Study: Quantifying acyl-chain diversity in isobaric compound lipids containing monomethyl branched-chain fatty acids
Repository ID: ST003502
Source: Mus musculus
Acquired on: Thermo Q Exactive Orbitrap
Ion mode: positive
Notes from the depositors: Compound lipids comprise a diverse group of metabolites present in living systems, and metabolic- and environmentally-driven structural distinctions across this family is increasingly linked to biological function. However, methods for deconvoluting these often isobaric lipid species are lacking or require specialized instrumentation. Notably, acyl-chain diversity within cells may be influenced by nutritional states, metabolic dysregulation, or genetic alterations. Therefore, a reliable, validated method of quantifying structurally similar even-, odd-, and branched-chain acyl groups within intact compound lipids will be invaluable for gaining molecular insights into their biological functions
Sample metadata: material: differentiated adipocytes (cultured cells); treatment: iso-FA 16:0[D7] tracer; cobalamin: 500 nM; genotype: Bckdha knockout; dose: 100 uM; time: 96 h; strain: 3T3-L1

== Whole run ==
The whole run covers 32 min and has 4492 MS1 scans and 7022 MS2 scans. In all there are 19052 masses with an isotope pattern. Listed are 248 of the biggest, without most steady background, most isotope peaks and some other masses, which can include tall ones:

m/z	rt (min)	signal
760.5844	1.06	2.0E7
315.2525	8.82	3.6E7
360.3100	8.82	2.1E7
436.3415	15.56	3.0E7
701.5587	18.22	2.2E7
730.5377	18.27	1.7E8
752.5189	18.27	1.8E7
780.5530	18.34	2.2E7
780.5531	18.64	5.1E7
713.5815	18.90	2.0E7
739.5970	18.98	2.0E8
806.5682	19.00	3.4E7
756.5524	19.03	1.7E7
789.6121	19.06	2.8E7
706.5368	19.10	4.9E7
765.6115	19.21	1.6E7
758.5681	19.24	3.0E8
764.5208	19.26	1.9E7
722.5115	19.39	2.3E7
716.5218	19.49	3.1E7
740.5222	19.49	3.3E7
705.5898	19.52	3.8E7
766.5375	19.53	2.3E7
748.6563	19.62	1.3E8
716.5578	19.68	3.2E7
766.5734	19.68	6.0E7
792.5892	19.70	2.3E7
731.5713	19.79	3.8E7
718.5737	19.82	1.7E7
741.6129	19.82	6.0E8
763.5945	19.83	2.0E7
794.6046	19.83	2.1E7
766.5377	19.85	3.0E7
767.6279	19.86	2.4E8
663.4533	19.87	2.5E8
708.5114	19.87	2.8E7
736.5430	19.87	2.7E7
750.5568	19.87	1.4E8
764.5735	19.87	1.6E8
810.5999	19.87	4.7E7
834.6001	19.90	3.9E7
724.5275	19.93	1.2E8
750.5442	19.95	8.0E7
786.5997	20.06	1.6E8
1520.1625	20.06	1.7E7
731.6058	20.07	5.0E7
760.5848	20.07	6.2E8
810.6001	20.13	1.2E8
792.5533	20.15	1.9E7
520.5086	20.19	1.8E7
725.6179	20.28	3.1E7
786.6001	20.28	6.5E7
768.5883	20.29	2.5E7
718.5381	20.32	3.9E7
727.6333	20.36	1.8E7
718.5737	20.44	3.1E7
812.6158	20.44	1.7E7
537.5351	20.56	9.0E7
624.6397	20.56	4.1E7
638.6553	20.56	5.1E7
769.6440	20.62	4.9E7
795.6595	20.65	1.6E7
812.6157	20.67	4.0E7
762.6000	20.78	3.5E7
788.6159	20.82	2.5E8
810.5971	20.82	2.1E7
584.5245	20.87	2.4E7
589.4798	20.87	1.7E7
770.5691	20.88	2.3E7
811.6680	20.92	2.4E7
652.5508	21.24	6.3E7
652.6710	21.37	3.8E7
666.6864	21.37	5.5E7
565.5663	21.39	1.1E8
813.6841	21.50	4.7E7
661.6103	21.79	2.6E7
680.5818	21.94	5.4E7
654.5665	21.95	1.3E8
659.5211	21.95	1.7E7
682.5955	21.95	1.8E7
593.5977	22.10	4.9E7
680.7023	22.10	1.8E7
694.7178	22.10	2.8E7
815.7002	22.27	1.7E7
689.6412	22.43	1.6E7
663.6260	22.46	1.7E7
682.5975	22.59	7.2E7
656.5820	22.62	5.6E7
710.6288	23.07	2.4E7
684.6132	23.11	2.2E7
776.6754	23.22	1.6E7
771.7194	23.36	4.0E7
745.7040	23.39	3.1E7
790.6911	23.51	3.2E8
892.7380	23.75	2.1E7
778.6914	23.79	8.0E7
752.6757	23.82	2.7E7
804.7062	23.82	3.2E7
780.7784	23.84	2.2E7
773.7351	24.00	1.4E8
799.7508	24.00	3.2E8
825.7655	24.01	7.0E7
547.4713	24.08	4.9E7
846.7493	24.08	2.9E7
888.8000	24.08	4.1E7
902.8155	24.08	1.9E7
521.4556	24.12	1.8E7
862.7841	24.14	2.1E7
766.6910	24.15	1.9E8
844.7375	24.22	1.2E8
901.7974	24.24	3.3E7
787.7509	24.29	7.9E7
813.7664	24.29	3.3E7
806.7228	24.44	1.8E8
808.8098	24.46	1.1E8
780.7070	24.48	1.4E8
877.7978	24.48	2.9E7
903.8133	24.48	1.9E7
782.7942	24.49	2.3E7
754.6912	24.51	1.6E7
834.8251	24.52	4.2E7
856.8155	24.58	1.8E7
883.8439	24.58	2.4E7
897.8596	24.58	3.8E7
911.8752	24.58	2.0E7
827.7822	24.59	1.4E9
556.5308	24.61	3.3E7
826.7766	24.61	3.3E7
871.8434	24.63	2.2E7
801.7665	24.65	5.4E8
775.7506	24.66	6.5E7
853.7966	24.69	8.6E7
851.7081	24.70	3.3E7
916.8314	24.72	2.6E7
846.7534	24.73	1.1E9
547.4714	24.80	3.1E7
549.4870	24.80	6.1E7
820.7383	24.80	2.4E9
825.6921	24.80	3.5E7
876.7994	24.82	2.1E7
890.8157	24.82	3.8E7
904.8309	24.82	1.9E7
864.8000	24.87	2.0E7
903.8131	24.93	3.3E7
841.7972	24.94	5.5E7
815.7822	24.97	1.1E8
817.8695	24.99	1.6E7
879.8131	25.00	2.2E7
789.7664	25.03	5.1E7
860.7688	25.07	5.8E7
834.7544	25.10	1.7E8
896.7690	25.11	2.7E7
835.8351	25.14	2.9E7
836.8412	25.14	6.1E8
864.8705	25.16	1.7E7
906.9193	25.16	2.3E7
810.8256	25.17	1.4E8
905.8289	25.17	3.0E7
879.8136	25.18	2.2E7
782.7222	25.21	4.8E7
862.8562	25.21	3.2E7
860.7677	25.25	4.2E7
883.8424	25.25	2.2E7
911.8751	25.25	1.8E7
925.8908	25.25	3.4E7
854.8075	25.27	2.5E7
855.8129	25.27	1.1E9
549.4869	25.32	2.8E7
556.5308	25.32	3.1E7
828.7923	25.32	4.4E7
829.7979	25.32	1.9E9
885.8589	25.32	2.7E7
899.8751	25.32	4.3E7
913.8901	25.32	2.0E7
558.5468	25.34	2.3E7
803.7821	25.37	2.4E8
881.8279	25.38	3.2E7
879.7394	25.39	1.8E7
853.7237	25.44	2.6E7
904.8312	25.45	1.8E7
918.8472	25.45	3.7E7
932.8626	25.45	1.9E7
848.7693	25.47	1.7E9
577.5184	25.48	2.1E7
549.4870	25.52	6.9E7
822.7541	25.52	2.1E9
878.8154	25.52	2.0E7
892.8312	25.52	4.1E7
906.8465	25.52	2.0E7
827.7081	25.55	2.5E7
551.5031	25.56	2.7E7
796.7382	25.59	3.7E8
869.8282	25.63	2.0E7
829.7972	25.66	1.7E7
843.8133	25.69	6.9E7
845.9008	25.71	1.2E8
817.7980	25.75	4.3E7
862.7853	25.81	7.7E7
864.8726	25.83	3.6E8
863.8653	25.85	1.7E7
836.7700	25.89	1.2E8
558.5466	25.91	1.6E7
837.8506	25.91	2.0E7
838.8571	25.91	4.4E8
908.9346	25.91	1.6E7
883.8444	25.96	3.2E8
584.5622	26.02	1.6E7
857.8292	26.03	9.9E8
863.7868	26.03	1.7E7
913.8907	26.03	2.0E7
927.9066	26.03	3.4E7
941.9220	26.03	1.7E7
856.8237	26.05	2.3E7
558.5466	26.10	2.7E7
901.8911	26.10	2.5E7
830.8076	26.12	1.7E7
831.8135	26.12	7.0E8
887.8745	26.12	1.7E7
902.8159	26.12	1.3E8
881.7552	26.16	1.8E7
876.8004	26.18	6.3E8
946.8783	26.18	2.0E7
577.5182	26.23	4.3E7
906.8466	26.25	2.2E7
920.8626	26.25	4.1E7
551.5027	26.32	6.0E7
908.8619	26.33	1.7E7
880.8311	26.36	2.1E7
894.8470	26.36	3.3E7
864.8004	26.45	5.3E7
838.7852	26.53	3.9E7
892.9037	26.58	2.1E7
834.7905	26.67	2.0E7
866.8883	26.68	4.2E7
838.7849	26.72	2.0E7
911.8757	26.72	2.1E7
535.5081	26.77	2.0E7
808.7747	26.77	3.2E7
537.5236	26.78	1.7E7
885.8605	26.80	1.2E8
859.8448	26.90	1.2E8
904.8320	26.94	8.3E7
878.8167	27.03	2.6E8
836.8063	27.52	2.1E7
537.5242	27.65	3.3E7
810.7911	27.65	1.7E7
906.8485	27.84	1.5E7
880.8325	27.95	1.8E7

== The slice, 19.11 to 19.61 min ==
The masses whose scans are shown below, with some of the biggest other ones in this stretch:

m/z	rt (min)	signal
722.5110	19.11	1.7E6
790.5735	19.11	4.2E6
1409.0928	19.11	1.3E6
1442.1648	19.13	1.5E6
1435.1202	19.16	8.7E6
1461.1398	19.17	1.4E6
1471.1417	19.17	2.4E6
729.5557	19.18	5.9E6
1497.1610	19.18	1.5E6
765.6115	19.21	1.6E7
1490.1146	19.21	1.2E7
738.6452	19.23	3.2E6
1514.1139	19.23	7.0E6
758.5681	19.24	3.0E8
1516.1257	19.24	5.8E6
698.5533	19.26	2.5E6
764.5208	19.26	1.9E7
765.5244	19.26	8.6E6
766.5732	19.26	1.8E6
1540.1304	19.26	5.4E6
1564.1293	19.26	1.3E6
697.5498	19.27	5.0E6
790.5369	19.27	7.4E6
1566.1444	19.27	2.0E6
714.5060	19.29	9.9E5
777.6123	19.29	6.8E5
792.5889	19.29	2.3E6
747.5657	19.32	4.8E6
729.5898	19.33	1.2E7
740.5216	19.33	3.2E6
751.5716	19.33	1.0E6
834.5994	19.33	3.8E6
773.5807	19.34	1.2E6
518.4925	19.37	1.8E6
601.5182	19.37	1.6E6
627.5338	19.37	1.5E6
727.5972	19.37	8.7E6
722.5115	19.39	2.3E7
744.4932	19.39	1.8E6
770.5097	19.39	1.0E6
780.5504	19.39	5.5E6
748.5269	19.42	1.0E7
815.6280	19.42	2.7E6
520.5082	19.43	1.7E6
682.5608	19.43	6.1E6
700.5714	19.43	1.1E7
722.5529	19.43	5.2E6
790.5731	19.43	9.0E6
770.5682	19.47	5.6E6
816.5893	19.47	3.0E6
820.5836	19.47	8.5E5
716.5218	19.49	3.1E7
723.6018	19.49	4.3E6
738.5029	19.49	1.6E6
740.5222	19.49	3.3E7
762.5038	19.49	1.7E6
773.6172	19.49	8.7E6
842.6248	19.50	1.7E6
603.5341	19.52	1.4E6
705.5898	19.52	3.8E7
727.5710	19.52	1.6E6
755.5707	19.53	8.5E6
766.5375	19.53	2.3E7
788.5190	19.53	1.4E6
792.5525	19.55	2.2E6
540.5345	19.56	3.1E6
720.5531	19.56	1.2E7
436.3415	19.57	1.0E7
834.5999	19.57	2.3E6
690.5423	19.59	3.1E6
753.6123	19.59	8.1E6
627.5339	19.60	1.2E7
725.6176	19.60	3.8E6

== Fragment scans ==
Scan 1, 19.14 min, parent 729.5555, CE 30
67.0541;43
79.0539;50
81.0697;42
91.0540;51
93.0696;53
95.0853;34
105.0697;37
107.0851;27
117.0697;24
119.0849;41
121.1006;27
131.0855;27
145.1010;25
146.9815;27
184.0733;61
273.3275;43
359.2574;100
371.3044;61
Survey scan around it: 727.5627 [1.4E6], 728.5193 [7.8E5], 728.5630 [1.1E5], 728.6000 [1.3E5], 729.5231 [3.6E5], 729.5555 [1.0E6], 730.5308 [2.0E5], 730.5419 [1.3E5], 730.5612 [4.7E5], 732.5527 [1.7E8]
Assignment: By mass alone: 145.1010 C11H13+, 131.0855 C10H11+, 121.1006 C9H13+, 119.0849 C9H11+, 117.0697 C9H9+, 107.0851 C8H11+, 105.0697 C8H9+, 95.0853 C7H11+, 93.0696 C7H9+, 91.0540 C7H7+, 81.0697 C6H9+, 79.0539 C6H7+, 67.0541 C5H7+. Possible markers: 91.0540 (benzyl or tropylium).

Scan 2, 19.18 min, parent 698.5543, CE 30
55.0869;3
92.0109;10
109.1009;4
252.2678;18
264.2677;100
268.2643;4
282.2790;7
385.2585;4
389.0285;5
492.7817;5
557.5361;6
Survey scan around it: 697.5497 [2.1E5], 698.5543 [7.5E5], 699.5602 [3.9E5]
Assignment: [M+H]+ of HexCer 18:1;O2/16:1, C40H75NO8 (rule-based lipid annotation). Double-bond positions are not determined.
Peak assignments: 109.1009 = C8H13+ | 252.2678 = C17H34N+ | 264.2677 = C18H34N+ | 282.2790 = C18H36NO+ | 385.2585 = C21H37O6+

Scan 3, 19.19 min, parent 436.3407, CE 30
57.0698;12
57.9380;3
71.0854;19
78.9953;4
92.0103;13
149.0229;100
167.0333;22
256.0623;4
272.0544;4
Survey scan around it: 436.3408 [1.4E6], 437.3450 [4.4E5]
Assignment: Ion C26H46NO4+, likely [M+NH4]+ of C26H42O4; structure open.
Structure candidates for C26H42O4 [M+NH4]+, most likely first: Dinonyl phthalate, CCCCCCCCCOC(=O)c1ccccc1C(=O)OCCCCCCCCC: 11% | Octyl decyl phthalate, CCCCCCCCCCOC(=O)c1ccccc1C(=O)OCCCCCCCC: 5% | 1-O-heptyl 2-O-undecyl benzene-1,2-dicarboxylate, CCCCCCCCCCCOC(=O)c1ccccc1C(=O)OCCCCCCC: 4% | bis(2-ethylheptyl) benzene-1,2-dicarboxylate, CCCCCC(CC)COC(=O)c1ccccc1C(=O)OCC(CC)CCCCC: 3% | other: 77%
Peak assignments: 57.0698 = C4H9+ | 71.0854 = C5H11+ | 149.0229 = C8H5O3+ | 167.0333 = C8H7O4+

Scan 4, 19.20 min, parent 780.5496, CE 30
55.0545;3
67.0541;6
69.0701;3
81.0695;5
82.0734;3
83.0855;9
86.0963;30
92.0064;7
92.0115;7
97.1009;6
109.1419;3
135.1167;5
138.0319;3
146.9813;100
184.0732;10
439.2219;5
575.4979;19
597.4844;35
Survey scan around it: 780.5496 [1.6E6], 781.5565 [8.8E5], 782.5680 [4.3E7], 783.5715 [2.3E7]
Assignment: Ion C42H80NNaO8P+, likely [M+Na]+ of C42H80NO8P; structure open.
Peak assignments: 67.0541 = C5H7+ | 81.0695 = C6H9+ | 83.0855 = C6H11+ | 86.0963 = C5H12N+ | 97.1009 = C7H13+ | 135.1167 = C10H15+ | 146.9813 = C2H5NaO4P+ | 439.2219 = C21H37NaO6P+ | 575.4979 = C35H68NaO4+

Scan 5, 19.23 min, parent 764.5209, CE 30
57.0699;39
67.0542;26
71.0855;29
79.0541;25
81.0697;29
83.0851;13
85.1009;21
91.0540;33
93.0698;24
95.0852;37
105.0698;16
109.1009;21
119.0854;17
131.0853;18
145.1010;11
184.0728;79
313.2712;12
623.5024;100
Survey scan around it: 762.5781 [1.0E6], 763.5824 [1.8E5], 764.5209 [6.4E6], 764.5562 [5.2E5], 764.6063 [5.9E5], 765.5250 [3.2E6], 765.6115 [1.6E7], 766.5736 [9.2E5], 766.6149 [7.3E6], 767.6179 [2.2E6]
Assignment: The ion is C43H75NO8P+.
Peak assignments: 57.0699 = C4H9+ | 67.0542 = C5H7+ | 71.0855 = C5H11+ | 79.0541 = C6H7+ | 81.0697 = C6H9+ | 83.0851 = C6H11+ | 85.1009 = C6H13+ | 91.0540 = C7H7+ | 93.0698 = C7H9+ | 95.0852 = C7H11+ | 105.0698 = C8H9+ | 109.1009 = C8H13+ | 119.0854 = C9H11+ | 131.0853 = C10H11+ | 145.1010 = C11H13+ | 184.0728 = C5H15NO4P+ | 623.5024 = C41H67O4+

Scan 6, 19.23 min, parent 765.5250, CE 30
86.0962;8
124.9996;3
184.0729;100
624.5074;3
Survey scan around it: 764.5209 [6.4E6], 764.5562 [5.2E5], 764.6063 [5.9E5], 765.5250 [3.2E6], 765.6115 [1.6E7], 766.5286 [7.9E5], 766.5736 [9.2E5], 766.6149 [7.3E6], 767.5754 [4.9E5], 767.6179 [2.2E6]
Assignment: The ion is C43H75NO8P+. The selected precursor is its M+1 isotope peak. The spectrum may be mixed.

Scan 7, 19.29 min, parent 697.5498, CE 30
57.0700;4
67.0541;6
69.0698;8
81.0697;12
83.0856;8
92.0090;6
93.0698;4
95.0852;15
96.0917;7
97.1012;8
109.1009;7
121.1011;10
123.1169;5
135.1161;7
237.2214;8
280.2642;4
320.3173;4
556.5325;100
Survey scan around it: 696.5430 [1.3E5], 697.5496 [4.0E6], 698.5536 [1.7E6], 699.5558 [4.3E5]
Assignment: By mass alone: 135.1161 C10H15+, 123.1169 C9H15+, 121.1011 C9H13+, 109.1009 C8H13+, 97.1012 C7H13+, 95.0852 C7H11+, 83.0856 C6H11+, 81.0697 C6H9+, 69.0698 C5H9+, 67.0541 C5H7+. Ranked ion formulas (unconfirmed): C43H73N2O5+, score 0.19.

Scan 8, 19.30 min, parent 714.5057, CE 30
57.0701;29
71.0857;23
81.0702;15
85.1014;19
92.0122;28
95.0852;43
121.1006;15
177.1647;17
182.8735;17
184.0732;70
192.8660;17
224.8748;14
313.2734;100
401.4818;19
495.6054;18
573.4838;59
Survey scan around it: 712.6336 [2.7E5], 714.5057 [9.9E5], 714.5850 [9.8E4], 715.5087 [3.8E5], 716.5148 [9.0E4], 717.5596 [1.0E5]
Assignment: The ion is C39H73NO8P+.
Peak assignments: 57.0701 = C4H9+ | 71.0857 = C5H11+ | 81.0702 = C6H9+ | 85.1014 = C6H13+ | 95.0852 = C7H11+ | 121.1006 = C9H13+ | 184.0732 = C5H15NO4P+ | 313.2734 = C19H37O3+

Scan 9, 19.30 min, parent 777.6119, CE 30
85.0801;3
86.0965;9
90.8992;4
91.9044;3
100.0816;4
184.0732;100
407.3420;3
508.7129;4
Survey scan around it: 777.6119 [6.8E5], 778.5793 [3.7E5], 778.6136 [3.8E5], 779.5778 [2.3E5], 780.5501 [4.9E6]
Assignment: Ion C42H86N2O8P+, likely [M+NH4]+ of C42H82NO8P; structure open.
Peak assignments: 86.0965 = C5H12N+ | 184.0732 = C5H15NO4P+

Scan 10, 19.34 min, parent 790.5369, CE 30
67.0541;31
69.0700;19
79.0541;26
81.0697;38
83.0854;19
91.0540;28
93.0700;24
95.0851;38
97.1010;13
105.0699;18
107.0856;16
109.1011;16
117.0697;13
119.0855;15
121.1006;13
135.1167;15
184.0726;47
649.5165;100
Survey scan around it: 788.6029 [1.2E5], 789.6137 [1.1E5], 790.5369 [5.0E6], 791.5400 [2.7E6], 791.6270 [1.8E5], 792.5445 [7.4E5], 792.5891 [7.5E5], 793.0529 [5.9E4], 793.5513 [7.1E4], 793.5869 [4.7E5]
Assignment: The ion is C45H77NO8P+. Likely class: Glycerophospholipids.
Peak assignments: 67.0541 = C5H7+ | 69.0700 = C5H9+ | 79.0541 = C6H7+ | 81.0697 = C6H9+ | 83.0854 = C6H11+ | 91.0540 = C7H7+ | 93.0700 = C7H9+ | 95.0851 = C7H11+ | 97.1010 = C7H13+ | 105.0699 = C8H9+ | 107.0856 = C8H11+ | 109.1011 = C8H13+ | 117.0697 = C9H9+ | 119.0855 = C9H11+ | 121.1006 = C9H13+ | 135.1167 = C10H15+ | 184.0726 = C5H15NO4P+ | 649.5165 = C43H69O4+

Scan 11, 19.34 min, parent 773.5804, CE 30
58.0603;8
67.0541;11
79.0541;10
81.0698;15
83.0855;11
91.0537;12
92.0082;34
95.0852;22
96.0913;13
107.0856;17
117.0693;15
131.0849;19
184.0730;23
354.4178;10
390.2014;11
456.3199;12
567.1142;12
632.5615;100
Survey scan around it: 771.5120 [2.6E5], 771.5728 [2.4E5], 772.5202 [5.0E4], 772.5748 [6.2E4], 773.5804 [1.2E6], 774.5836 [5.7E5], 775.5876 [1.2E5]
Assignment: Losses from the precursor: C2H8NO4P to 632.5615. By mass alone: 131.0849 C10H11+, 117.0693 C9H9+, 107.0856 C8H11+, 95.0852 C7H11+, 91.0537 C7H7+, 83.0855 C6H11+, 81.0698 C6H9+, 79.0541 C6H7+, 67.0541 C5H7+.

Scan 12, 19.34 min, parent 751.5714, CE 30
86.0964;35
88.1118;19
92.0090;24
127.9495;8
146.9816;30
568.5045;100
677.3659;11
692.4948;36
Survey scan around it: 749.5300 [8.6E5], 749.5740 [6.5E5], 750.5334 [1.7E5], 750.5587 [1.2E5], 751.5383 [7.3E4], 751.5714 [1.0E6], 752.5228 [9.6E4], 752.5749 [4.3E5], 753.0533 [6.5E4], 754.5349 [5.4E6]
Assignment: Ion C41H81N2NaO6P+, likely [M+Na]+ of C41H81N2O6P; structure open.
Peak assignments: 86.0964 = C5H12N+ | 88.1118 = C5H14N+ | 127.9495 = CNNaO3P+ | 146.9816 = C2H5NaO4P+ | 568.5045 = C36H67NNaO2+ | 692.4948 = C38H72NNaO6P+

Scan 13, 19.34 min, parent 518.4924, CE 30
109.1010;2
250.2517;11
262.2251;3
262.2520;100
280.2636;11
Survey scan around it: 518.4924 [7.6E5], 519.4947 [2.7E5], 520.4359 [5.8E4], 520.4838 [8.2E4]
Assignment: The ion is C34H64NO2+. Likely class: Sphingolipids.
Peak assignments: 250.2517 = C17H32N+ | 262.2520 = C18H32N+ | 280.2636 = C18H34NO+

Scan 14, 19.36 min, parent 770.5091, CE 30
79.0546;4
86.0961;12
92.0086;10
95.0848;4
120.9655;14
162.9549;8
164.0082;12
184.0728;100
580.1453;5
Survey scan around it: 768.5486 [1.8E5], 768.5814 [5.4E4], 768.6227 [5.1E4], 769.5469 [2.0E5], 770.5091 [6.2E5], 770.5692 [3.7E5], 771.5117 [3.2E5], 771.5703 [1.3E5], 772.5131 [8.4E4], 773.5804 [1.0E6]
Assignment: The ion is C43H74NNaO7P+. Another ion of the same compound would help confirm this.
Peak assignments: 79.0546 = C6H7+ | 86.0961 = C5H12N+ | 95.0848 = C7H11+ | 164.0082 = C2H8NNaO4P+

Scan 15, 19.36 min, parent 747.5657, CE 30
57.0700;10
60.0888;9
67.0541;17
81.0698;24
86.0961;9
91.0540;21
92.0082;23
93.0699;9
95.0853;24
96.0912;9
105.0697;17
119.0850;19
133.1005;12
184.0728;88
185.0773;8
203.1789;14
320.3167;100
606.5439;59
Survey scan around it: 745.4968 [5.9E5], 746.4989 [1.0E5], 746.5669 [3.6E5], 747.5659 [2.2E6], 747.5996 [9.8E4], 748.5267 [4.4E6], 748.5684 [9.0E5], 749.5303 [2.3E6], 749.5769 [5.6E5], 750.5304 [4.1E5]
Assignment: Losses from the precursor: C2H8NO4P to 606.5439. By mass alone: 133.1005 C10H13+, 119.0850 C9H11+, 105.0697 C8H9+, 95.0853 C7H11+, 93.0699 C7H9+, 91.0540 C7H7+, 86.0961 C5H12N+, 81.0698 C6H9+, 67.0541 C5H7+, 57.0700 C4H9+. Possible markers: 91.0540 (benzyl or tropylium).

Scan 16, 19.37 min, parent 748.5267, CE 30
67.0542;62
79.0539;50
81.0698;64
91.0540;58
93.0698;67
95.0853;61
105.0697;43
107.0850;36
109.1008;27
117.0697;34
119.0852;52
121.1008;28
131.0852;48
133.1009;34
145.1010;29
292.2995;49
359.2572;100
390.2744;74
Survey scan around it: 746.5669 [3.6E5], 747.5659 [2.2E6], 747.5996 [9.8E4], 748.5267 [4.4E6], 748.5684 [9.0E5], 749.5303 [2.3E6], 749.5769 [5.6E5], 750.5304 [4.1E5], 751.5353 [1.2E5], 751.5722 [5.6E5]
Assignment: The ion is C43H75NO7P+.
Peak assignments: 67.0542 = C5H7+ | 79.0539 = C6H7+ | 81.0698 = C6H9+ | 91.0540 = C7H7+ | 93.0698 = C7H9+ | 95.0853 = C7H11+ | 105.0697 = C8H9+ | 107.0850 = C8H11+ | 109.1008 = C8H13+ | 117.0697 = C9H9+ | 119.0852 = C9H11+ | 121.1008 = C9H13+ | 131.0852 = C10H11+ | 133.1009 = C10H13+ | 145.1010 = C11H13+ | 292.2995 = C20H38N+ | 359.2572 = C23H35O3+ | 390.2744 = C24H38O4+•

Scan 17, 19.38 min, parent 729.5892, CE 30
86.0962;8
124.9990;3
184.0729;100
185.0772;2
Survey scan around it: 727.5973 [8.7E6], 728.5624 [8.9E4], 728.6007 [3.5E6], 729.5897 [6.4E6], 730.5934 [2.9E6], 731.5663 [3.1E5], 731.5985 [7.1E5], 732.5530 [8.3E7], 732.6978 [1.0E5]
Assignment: Comes out with scan 12, and together they fit one molecule, C41H81N2O6P, as [M+Na]+ there and [M+H]+ here. Fragments are those of a sphingomyelin. Mass fits SM 36:2;O2, C41H81N2O6P, as [M+H]+.
Peak assignments: 86.0962 = C5H12N+ | 184.0729 = C5H15NO4P+

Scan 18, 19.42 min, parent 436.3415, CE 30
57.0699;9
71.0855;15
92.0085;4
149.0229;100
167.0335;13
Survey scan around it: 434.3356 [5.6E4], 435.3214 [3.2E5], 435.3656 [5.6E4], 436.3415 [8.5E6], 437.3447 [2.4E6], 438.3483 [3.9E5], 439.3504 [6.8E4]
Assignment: Ion C26H46NO4+, likely [M+NH4]+ of C26H42O4; structure open.
Structure candidates for C26H42O4 [M+NH4]+, most likely first: Dinonyl phthalate, CCCCCCCCCOC(=O)c1ccccc1C(=O)OCCCCCCCCC: 11% | Octyl decyl phthalate, CCCCCCCCCCOC(=O)c1ccccc1C(=O)OCCCCCCCC: 5% | 1-O-heptyl 2-O-undecyl benzene-1,2-dicarboxylate, CCCCCCCCCCCOC(=O)c1ccccc1C(=O)OCCCCCCC: 4% | bis(2-ethylheptyl) benzene-1,2-dicarboxylate, CCCCCC(CC)COC(=O)c1ccccc1C(=O)OCC(CC)CCCCC: 3% | other: 77%
Peak assignments: 57.0699 = C4H9+ | 71.0855 = C5H11+ | 149.0229 = C8H5O3+ | 167.0335 = C8H7O4+

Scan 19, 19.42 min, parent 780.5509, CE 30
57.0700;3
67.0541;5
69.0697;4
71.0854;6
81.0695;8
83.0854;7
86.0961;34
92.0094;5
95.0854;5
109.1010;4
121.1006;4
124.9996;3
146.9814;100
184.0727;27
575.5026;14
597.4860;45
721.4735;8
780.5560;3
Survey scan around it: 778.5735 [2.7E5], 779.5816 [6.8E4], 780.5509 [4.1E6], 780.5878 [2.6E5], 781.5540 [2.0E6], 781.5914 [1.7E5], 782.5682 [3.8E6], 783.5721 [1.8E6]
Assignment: Ion C42H80NNaO8P+, likely [M+Na]+ of C42H80NO8P; structure open.
Peak assignments: 67.0541 = C5H7+ | 69.0697 = C5H9+ | 71.0854 = C5H11+ | 81.0695 = C6H9+ | 83.0854 = C6H11+ | 86.0961 = C5H12N+ | 95.0854 = C7H11+ | 109.1010 = C8H13+ | 146.9814 = C2H5NaO4P+ | 575.5026 = C37H67O4+ | 597.4860 = C39H65O4+ | 780.5560 = precursor

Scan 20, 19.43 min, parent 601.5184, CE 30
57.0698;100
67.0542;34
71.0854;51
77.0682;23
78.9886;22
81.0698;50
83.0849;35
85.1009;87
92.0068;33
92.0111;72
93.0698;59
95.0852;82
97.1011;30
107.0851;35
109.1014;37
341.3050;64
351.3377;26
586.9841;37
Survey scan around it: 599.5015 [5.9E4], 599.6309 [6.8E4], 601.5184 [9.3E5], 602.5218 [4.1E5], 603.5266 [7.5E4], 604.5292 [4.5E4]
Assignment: Tentative composition C39H69O4+.
Peak assignments: 57.0698 = C4H9+ | 67.0542 = C5H7+ | 71.0854 = C5H11+ | 81.0698 = C6H9+ | 83.0849 = C6H11+ | 85.1009 = C6H13+ | 93.0698 = C7H9+ | 95.0852 = C7H11+ | 97.1011 = C7H13+ | 107.0851 = C8H11+ | 109.1014 = C8H13+ | 341.3050 = C21H41O3+

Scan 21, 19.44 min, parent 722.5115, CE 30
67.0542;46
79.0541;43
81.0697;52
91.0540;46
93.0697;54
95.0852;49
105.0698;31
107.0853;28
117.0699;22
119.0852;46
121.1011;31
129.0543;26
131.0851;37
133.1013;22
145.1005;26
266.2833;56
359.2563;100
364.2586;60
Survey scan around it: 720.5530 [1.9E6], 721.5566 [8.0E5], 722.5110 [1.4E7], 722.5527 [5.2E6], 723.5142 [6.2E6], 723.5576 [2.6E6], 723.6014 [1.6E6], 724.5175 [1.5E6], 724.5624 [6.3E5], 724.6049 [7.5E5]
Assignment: The ion is C41H73NO7P+. Likely class: Glycerophospholipids.
Peak assignments: 67.0542 = C5H7+ | 79.0541 = C6H7+ | 81.0697 = C6H9+ | 91.0540 = C7H7+ | 93.0697 = C7H9+ | 95.0852 = C7H11+ | 105.0698 = C8H9+ | 107.0853 = C8H11+ | 117.0699 = C9H9+ | 119.0852 = C9H11+ | 121.1011 = C9H13+ | 129.0543 = C6H9O3+ | 131.0851 = C10H11+ | 133.1013 = C10H13+ | 145.1005 = C11H13+ | 266.2833 = C18H36N+ | 359.2563 = C23H35O3+

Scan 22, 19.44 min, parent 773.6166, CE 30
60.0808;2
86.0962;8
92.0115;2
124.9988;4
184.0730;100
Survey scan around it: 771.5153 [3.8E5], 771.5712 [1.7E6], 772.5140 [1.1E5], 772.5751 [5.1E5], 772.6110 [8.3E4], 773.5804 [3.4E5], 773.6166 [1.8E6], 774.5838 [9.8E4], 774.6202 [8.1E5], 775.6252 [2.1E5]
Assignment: Likely the lipid SM 38:2;O3 (C43H85N2O7P, [M+H]+).
Peak assignments: 86.0962 = C5H12N+ | 184.0730 = C5H15NO4P+

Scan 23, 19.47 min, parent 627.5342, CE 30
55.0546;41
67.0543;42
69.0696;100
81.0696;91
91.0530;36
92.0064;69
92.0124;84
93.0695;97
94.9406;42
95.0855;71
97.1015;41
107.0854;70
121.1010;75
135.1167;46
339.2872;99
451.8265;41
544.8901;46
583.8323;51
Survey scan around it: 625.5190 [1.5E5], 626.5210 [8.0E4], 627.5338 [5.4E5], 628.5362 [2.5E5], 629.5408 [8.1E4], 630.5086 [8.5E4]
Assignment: Tentative composition C41H71O4+.
Peak assignments: 55.0546 = C4H7+ | 67.0543 = C5H7+ | 69.0696 = C5H9+ | 81.0696 = C6H9+ | 93.0695 = C7H9+ | 95.0855 = C7H11+ | 97.1015 = C7H13+ | 107.0854 = C8H11+ | 121.1010 = C9H13+ | 135.1167 = C10H15+

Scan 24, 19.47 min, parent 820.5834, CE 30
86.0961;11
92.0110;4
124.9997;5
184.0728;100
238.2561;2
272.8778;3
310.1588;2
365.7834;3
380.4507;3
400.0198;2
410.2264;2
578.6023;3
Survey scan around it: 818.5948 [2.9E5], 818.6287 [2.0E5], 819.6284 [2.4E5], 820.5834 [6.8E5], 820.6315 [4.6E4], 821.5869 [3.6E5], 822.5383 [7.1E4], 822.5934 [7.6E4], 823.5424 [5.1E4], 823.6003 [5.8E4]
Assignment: The ion is C47H83NO8P+. Likely class: Glycerophospholipids.
Peak assignments: 86.0961 = C5H12N+ | 124.9997 = C2H6O4P+ | 184.0728 = C5H15NO4P+

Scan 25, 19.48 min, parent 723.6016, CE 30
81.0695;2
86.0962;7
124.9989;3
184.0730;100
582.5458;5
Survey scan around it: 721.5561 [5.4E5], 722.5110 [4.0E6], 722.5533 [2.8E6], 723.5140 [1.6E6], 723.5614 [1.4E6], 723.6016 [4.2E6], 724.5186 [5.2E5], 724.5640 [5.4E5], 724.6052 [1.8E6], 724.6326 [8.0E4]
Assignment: Tentative composition C39H84N2O7P+. Another ion of the same compound would help confirm this.
Peak assignments: 86.0962 = C5H12N+ | 184.0730 = C5H15NO4P+ | 582.5458 = C36H72NO4+

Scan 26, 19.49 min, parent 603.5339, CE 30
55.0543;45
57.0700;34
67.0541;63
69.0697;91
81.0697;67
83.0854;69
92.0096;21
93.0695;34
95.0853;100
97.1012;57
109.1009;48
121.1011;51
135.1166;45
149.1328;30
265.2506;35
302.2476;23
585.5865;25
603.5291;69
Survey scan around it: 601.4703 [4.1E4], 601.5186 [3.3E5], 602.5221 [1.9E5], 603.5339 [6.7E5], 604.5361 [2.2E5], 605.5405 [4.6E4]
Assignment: Ranked ion formulas (unconfirmed): C39H71O4+, score 0.85. The first would be C39H70O4 as [M+H]+. If C39H71O4+: peaks explained: 149.1328 C11H17+, 135.1166 C10H15+, 121.1011 C9H13+, 109.1009 C8H13+, 97.1012 C7H13+, 95.0853 C7H11+, 93.0695 C7H9+, 83.0854 C6H11+, 81.0697 C6H9+, 69.0697 C5H9+, 67.0541 C5H7+, 57.0700 C4H9+, 55.0543 C4H7+.

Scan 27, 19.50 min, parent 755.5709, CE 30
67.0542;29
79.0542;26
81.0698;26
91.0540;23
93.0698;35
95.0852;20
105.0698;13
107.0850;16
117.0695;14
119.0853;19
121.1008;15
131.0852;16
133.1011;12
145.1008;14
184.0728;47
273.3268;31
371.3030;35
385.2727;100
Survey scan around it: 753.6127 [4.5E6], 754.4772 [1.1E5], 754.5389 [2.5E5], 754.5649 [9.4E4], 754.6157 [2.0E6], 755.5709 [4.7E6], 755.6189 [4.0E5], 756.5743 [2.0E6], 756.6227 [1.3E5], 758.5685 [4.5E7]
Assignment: By mass alone: 145.1008 C11H13+, 133.1011 C10H13+, 131.0852 C10H11+, 121.1008 C9H13+, 119.0853 C9H11+, 117.0695 C9H9+, 107.0850 C8H11+, 105.0698 C8H9+, 95.0852 C7H11+, 93.0698 C7H9+, 91.0540 C7H7+, 81.0698 C6H9+, 79.0542 C6H7+, 67.0542 C5H7+. Possible markers: 91.0540 (benzyl or tropylium). Ranked ion formulas (unconfirmed): C42H80N2O7P+, score 0.16.

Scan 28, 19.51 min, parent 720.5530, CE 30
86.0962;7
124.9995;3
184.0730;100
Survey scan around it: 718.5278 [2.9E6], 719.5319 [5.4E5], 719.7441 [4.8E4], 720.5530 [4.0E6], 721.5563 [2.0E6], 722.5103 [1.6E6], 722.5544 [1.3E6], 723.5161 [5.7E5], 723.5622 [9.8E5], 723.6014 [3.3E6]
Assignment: The ion is C39H79NO8P+.
Peak assignments: 86.0962 = C5H12N+ | 184.0730 = C5H15NO4P+

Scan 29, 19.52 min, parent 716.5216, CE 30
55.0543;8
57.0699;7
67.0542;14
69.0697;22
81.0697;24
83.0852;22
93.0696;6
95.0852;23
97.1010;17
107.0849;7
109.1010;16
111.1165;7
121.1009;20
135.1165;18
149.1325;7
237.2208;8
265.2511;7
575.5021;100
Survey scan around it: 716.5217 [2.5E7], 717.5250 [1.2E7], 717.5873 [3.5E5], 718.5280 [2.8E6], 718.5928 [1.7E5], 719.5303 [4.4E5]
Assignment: The ion is C39H75NO8P+.
Peak assignments: 55.0543 = C4H7+ | 57.0699 = C4H9+ | 67.0542 = C5H7+ | 69.0697 = C5H9+ | 81.0697 = C6H9+ | 83.0852 = C6H11+ | 93.0696 = C7H9+ | 95.0852 = C7H11+ | 97.1010 = C7H13+ | 107.0849 = C8H11+ | 109.1010 = C8H13+ | 111.1165 = C8H15+ | 121.1009 = C9H13+ | 135.1165 = C10H15+ | 149.1325 = C11H17+ | 237.2208 = C16H29O+ | 265.2511 = C18H33O+ | 575.5021 = C37H67O4+

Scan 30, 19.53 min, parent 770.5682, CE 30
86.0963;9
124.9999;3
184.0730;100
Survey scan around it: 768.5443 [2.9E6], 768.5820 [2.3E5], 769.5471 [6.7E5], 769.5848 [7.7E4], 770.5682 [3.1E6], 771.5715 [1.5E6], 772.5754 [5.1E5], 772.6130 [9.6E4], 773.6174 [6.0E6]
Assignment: The ion is C43H81NO8P+.
Peak assignments: 86.0963 = C5H12N+ | 184.0730 = C5H15NO4P+

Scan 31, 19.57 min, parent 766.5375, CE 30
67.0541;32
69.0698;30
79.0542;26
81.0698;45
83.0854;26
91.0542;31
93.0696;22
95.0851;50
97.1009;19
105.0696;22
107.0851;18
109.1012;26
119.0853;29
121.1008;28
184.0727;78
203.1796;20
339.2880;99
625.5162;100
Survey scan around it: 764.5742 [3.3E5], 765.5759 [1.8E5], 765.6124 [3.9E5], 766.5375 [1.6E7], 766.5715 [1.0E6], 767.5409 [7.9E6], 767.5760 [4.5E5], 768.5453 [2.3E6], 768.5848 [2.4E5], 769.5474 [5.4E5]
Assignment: The ion is C43H77NO8P+. Likely class: Glycerophospholipids.
Peak assignments: 67.0541 = C5H7+ | 69.0698 = C5H9+ | 79.0542 = C6H7+ | 81.0698 = C6H9+ | 83.0854 = C6H11+ | 91.0542 = C7H7+ | 93.0696 = C7H9+ | 95.0851 = C7H11+ | 97.1009 = C7H13+ | 105.0696 = C8H9+ | 107.0851 = C8H11+ | 109.1012 = C8H13+ | 119.0853 = C9H11+ | 121.1008 = C9H13+ | 184.0727 = C5H15NO4P+ | 203.1796 = C15H23+ | 339.2880 = C21H39O3+

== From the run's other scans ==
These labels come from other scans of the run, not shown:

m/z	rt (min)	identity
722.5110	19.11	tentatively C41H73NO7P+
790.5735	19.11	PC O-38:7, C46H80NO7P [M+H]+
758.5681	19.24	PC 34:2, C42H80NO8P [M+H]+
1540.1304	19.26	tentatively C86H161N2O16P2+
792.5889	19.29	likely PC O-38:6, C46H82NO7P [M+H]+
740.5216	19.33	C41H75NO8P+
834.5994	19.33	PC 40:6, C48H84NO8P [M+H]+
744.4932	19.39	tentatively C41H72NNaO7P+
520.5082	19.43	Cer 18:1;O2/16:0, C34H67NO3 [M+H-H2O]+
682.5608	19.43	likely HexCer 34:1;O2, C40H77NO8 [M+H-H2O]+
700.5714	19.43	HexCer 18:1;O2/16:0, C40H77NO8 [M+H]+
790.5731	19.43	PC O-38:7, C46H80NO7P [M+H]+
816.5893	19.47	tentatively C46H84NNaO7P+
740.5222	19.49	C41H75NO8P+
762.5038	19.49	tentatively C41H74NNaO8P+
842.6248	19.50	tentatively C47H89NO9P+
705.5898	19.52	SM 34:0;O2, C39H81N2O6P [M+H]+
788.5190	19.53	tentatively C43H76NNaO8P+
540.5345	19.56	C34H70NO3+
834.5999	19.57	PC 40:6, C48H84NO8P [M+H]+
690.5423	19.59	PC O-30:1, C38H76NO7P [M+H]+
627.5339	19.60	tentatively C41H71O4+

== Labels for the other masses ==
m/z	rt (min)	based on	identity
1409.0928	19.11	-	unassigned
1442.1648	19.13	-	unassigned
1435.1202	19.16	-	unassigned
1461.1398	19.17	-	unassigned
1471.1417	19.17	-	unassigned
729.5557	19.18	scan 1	unassigned
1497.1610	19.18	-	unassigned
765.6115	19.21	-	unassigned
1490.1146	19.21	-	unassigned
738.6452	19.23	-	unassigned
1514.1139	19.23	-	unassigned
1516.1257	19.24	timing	probably [2M+H]+ of the molecule that gives 758.5681 (PC 34:2)
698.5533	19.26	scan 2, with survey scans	probably an isotope peak of 697.5498, and not the ion that its scan alone suggests
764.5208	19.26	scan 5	C43H75NO8P+
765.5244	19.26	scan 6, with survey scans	probably an isotope peak of 764.5208
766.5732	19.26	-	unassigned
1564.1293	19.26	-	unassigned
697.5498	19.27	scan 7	unassigned
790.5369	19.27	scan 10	C45H77NO8P+
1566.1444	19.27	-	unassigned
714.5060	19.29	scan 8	C39H73NO8P+
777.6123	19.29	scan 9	probably C42H82NO8P [M+NH4]+
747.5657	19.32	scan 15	unassigned
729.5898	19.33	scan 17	SM 36:2;O2, C41H81N2O6P [M+H]+
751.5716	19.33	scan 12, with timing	probably [M+Na]+ of the molecule that gives 729.5898 (SM 36:2;O2)
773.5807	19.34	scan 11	unassigned
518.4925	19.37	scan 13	C34H64NO2+
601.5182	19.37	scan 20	tentatively C39H69O4+
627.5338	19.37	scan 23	tentatively C41H71O4+
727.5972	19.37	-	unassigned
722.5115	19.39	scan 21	C41H73NO7P+
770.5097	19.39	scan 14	probably C43H74NNaO7P+
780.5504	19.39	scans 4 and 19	probably C42H80NO8P [M+Na]+
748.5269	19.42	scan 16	C43H75NO7P+
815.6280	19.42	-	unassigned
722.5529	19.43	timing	probably [M+Na]+ of the molecule that gives 700.5714 (HexCer 18:1;O2/16:0)
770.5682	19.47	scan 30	C43H81NO8P+
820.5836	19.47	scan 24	C47H83NO8P+
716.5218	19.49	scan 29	C39H75NO8P+
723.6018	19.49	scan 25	tentatively C39H84N2O7P+
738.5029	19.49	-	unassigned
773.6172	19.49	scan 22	likely SM 38:2;O3, C43H85N2O7P [M+H]+
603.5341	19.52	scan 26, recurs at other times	unassigned (perhaps background, or a peak's tail)
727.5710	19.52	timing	probably [M+Na]+ of the molecule that gives 705.5898 (SM 34:0;O2)
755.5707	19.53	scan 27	unassigned
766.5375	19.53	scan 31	C43H77NO8P+
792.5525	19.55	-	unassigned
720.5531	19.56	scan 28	C39H79NO8P+
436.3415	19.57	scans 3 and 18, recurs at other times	probably C26H42O4 [M+NH4]+ (perhaps background, or a peak's tail)
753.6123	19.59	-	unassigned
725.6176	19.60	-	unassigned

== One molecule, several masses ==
- At 19.24 min, 2 masses probably come from one molecule, PC 34:2 (C42H80NO8P): 758.5681 [M+H]+ and 1516.1257 [2M+H]+.
- At 19.33 min, 2 masses probably come from one molecule, SM 36:2;O2 (C41H81N2O6P): 729.5898 [M+H]+ and 751.5716 [M+Na]+.
- At 19.43 min, 2 masses probably come from one molecule, HexCer 18:1;O2/16:0 (C40H77NO8): 700.5714 [M+H]+ and 722.5529 [M+Na]+.
- At 19.52 min, 2 masses probably come from one molecule, SM 34:0;O2 (C39H81N2O6P): 705.5898 [M+H]+ and 727.5710 [M+Na]+.